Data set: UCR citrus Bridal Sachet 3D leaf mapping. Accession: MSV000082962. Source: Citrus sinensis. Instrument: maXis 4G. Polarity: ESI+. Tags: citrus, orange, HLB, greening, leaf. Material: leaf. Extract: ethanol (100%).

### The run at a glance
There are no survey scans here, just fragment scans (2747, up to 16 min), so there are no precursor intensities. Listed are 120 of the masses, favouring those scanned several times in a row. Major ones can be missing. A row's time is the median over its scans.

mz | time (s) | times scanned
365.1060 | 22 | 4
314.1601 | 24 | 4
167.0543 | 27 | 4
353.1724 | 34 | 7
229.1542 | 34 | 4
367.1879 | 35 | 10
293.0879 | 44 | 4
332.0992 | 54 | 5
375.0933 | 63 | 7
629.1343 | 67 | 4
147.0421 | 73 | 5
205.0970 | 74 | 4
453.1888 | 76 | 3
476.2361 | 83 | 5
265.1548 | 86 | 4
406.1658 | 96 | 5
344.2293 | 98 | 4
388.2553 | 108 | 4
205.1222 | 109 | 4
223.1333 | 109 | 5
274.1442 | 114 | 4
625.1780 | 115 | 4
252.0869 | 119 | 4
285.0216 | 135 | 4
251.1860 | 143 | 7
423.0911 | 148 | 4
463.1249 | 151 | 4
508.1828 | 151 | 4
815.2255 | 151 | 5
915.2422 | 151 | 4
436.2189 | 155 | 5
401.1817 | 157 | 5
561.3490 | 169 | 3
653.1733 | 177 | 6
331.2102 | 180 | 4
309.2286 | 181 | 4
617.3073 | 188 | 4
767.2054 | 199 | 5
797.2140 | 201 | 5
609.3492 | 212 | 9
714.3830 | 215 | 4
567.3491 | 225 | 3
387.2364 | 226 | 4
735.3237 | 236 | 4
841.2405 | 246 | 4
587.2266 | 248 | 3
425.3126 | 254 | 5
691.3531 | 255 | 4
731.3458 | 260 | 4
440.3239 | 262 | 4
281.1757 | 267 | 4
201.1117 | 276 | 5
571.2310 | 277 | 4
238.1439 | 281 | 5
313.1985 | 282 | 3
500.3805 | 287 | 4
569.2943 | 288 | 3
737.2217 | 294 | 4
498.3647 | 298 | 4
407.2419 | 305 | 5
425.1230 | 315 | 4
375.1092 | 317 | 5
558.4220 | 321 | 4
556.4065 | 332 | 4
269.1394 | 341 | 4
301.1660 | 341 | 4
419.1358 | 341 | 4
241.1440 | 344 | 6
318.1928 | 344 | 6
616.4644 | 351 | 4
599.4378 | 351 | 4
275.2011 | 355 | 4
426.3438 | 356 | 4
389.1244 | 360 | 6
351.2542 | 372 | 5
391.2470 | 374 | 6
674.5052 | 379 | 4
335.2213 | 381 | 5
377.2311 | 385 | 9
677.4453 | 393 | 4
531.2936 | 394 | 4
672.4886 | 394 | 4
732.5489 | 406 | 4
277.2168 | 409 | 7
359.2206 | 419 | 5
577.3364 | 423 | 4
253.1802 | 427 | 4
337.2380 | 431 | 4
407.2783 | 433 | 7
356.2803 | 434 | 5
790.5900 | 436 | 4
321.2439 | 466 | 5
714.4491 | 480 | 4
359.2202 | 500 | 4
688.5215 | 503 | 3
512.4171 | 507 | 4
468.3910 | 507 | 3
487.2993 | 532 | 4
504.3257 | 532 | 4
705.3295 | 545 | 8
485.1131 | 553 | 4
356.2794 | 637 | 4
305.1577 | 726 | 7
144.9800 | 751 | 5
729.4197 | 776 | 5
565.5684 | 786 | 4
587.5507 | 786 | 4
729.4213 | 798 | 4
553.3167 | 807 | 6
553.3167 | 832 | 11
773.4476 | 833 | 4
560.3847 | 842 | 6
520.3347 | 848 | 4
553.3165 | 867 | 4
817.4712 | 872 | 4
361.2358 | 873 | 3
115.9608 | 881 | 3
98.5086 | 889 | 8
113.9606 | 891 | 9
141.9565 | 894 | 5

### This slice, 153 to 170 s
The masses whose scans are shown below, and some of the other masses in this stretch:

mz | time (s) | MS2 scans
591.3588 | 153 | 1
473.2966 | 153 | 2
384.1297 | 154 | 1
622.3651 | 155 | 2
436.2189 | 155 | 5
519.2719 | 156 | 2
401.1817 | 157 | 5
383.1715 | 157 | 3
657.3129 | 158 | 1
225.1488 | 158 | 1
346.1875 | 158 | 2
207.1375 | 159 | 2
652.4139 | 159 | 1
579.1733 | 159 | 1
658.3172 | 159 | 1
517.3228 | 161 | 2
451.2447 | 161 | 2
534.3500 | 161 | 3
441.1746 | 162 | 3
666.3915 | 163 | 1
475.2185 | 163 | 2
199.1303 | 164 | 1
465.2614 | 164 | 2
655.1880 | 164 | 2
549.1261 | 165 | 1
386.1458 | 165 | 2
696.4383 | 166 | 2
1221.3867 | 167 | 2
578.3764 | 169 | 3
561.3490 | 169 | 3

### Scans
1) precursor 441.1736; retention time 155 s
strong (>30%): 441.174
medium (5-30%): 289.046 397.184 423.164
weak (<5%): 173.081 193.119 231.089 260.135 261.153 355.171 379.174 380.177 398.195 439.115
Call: Ion formula probably C19H30NaO10+.
Assigned peaks: 441.174 = C19H30NaO10+ (precursor); 397.184 = C18H30NaO8+; 380.177 = C18H29NaO7+•; 355.171 = C16H28NaO7+; 193.119 = C10H18NaO2+; 173.081 = C8H13O4+

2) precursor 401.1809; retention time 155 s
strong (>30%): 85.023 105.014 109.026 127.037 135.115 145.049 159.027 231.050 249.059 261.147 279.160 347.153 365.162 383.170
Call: Ion formula probably C19H29O9+. This scan alone may not settle the call.

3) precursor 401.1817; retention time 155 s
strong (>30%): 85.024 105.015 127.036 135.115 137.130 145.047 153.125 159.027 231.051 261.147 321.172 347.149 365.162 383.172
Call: The ion is C19H29O9+. This scan alone may not settle the call. Some main peaks are unassigned, so the spectrum may be mixed.

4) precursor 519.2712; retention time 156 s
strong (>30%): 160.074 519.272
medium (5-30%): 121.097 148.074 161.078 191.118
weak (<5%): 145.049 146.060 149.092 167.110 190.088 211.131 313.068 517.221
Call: Ion formula probably C27H39N2O8+. This scan alone may not settle the call.

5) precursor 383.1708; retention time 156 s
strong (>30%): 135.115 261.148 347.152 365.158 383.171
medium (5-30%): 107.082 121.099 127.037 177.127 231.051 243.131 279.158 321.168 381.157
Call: Ion formula probably C19H27O8+. Another ion of the same compound would help confirm this. Some main peaks are unassigned, so the spectrum may be mixed.

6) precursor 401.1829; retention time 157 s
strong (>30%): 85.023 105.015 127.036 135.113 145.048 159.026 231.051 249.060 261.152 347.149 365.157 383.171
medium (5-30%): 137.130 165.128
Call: The ion is C19H29O9+. This scan alone may not settle the call.

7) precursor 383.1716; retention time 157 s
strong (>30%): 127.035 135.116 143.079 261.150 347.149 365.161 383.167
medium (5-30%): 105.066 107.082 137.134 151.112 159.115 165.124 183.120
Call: Ion formula probably C19H27O8+. Another ion of the same compound would help confirm this.

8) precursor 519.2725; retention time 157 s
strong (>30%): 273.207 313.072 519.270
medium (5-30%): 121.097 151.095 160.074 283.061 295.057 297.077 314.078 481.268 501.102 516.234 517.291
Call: Ion formula probably C27H39N2O8+. This scan alone may not settle the call.

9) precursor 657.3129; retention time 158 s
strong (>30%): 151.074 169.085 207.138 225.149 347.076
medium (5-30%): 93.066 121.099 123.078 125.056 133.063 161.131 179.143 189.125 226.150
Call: Ion formula probably C32H49O14+.
Assigned peaks: 347.076 = C17H15O8+; 225.149 = C13H21O3+; 207.138 = C13H19O2+; 189.125 = C13H17O+; 179.143 = C12H19O+; 169.085 = C9H13O3+; 161.131 = C12H17+; 151.074 = C9H11O2+

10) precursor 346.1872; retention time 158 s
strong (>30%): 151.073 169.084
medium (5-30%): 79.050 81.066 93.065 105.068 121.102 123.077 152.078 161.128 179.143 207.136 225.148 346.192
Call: Ion formula probably C16H28NO7+. Another ion of the same compound would help confirm this. Some main peaks are unassigned, so the spectrum may be mixed.

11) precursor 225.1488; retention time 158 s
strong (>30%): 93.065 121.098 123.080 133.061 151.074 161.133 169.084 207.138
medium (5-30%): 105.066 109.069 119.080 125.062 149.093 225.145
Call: Ion formula probably C13H21O3+. This scan alone may not settle the call. Some main peaks are unassigned, so the spectrum may be mixed.

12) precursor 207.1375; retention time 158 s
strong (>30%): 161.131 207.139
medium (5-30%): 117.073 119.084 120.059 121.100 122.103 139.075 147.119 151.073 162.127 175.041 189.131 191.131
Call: Precursor loses CH2O2 to 161.131, C4H8 to 151.073. Formula candidates: C13H19O2+ 0.78. Under C13H19O2+: fragments: 161.131 C12H17+, 139.075 C8H11O2+, 121.100 C9H13+.

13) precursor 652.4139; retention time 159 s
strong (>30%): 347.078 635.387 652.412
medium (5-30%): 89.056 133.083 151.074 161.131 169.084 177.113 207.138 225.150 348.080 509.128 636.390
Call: Ion formula probably C28H62NO15+. This scan alone may not settle the call.

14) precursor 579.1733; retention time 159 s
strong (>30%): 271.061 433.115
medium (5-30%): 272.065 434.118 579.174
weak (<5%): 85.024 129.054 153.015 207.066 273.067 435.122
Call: The ion is C27H31O14+. This scan alone may not settle the call.

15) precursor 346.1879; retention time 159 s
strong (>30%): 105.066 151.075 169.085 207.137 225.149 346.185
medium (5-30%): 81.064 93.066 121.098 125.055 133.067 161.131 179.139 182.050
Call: No annotation.

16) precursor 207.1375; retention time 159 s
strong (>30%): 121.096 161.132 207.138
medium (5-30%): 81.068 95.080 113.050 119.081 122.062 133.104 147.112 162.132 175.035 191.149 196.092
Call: Ion formula probably C13H19O2+.

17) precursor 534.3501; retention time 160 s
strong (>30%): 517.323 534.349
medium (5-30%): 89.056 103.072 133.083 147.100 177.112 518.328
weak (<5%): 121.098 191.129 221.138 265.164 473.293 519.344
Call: Ion formula probably C23H52NO12+. This scan alone may not settle the call.

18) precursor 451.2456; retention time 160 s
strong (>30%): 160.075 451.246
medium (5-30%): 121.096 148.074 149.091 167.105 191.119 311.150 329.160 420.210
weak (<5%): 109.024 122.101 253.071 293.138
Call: By mass alone: 149.091 C5H13N2O3+, 121.096 C4H13N2O2+.

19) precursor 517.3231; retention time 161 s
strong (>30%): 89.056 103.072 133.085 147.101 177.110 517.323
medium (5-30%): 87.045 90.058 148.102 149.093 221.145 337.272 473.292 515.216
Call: C23H49O12+; most likely C23H48O12 as [M+H]+. No structure assigned. Some main peaks are unassigned, so the spectrum may be mixed.

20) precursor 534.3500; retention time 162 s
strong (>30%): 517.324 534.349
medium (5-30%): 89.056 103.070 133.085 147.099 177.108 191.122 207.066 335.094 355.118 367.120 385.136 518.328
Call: Elutes with scan 19, and the two masses fit one molecule, C23H48O12, as [M+H]+ there and [M+NH4]+ here. That would make the ion C23H52NO12+.

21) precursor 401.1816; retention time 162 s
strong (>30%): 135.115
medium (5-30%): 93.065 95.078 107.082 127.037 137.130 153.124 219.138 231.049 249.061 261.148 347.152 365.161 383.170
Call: The ion is C19H29O9+. This scan alone may not settle the call. Some main peaks are unassigned, so the spectrum may be mixed.

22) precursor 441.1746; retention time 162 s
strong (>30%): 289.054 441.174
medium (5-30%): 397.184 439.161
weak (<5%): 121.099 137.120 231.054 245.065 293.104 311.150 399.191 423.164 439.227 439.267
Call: Ion formula probably C19H30NaO10+.
Assigned peaks: 441.174 = C19H30NaO10+ (precursor); 423.164 = C19H28NaO9+; 397.184 = C18H30NaO8+; 311.150 = C16H23O6+; 289.054 = C11H13O9+; 245.065 = C10H13O7+

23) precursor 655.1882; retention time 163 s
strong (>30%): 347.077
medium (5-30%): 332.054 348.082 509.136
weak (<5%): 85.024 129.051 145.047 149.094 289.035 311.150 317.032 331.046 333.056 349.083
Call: The ion is C29H35O17+. Class: Flavonoids. This scan alone may not settle the call.
Assigned peaks: 347.077 = C17H15O8+

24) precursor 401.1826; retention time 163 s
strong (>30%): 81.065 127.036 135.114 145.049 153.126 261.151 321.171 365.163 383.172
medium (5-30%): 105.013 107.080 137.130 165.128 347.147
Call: Ion formula probably C19H29O9+. This scan alone may not settle the call. Some main peaks are unassigned, so the spectrum may be mixed.

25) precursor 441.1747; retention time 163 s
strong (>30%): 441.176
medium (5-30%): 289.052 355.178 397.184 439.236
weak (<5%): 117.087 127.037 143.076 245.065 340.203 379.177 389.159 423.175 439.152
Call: Precursor loses CO2 to 397.184.

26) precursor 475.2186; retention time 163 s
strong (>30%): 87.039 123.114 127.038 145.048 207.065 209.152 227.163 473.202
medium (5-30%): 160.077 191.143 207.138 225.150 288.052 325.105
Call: C22H35O11+; most likely C22H34O11 as [M+H]+. No structure assigned.

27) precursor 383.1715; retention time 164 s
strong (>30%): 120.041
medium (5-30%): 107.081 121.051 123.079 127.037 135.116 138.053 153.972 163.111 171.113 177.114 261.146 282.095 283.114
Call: By mass alone: 135.116 C10H15+.

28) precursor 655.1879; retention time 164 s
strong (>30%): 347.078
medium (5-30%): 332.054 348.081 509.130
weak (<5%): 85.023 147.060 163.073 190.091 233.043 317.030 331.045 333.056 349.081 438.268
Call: The ion is C29H35O17+.

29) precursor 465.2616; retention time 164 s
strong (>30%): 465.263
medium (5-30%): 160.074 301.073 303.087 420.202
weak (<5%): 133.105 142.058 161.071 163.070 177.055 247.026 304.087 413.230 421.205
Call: Precursor loses C2H7N to 420.202.

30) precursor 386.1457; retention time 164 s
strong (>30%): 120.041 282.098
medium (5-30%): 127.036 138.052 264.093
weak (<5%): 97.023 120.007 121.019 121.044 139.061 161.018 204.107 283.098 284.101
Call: C17H24NO9+; most likely C17H23NO9 as [M+H]+. No structure assigned. Class: Benzene and substituted derivatives.
Assigned peaks: 282.098 = C13H16NO6+

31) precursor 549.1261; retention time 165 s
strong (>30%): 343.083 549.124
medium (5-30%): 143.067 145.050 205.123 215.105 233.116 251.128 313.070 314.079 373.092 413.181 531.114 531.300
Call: Ion formula probably C25H25O14+.

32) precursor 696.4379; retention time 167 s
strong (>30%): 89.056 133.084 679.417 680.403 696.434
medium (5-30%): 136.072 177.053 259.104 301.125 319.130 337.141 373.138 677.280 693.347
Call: Ion formula probably C30H66NO16+. The call may need more than this one scan.

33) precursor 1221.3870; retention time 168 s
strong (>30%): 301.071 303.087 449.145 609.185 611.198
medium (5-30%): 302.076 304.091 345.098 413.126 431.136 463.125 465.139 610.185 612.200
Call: The ion is C56H69O30+. Class: Flavonoids.
Assigned peaks: 465.139 = C22H25O11+; 449.145 = C22H25O10+; 431.136 = C15H27O14+; 413.126 = C15H25O13+; 345.098 = C18H17O7+; 303.087 = C16H15O6+; 301.071 = C16H13O6+

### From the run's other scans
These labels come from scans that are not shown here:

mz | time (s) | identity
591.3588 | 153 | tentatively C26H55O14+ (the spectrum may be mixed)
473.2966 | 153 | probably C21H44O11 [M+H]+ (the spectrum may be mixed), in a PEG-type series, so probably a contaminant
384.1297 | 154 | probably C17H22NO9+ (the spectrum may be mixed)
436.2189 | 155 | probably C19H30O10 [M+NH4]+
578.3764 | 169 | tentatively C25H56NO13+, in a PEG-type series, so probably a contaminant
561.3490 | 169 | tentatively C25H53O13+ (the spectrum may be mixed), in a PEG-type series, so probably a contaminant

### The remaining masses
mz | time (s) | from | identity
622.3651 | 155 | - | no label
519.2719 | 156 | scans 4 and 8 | tentatively C27H39N2O8+
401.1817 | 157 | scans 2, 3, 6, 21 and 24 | tentatively C19H29O9+
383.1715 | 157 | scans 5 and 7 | tentatively C19H27O8+ (the spectrum may be mixed)
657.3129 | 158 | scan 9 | tentatively C32H49O14+
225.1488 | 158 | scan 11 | tentatively C13H21O3+ (the spectrum may be mixed)
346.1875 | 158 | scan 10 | tentatively C16H28NO7+ (the spectrum may be mixed)
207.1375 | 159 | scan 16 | tentatively C13H19O2+
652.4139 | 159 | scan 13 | tentatively C28H62NO15+, in a PEG-type series, so probably a contaminant
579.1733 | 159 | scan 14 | probably C27H31O14+
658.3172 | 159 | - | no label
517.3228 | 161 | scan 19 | probably C23H48O12 [M+H]+ (the spectrum may be mixed), in a PEG-type series, so probably a contaminant
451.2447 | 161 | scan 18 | no label
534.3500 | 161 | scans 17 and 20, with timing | probably [M+NH4]+ of the molecule that gives 517.3228 (C23H48O12), in a PEG-type series, so probably a contaminant
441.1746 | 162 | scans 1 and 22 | tentatively C19H30NaO10+
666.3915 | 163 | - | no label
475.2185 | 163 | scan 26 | probably C22H34O11 [M+H]+
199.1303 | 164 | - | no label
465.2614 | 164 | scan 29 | no label
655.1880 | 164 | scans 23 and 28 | probably C29H35O17+
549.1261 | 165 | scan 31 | tentatively C25H25O14+
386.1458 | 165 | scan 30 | probably C17H23NO9 [M+H]+
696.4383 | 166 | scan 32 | tentatively C30H66NO16+, in a PEG-type series, so probably a contaminant
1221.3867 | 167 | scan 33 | C56H69O30+

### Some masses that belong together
- At 161 s, 2 masses probably come from one molecule, C23H48O12, in a PEG-type series, so probably a contaminant: 517.3228 [M+H]+ and 534.3500 [M+NH4]+.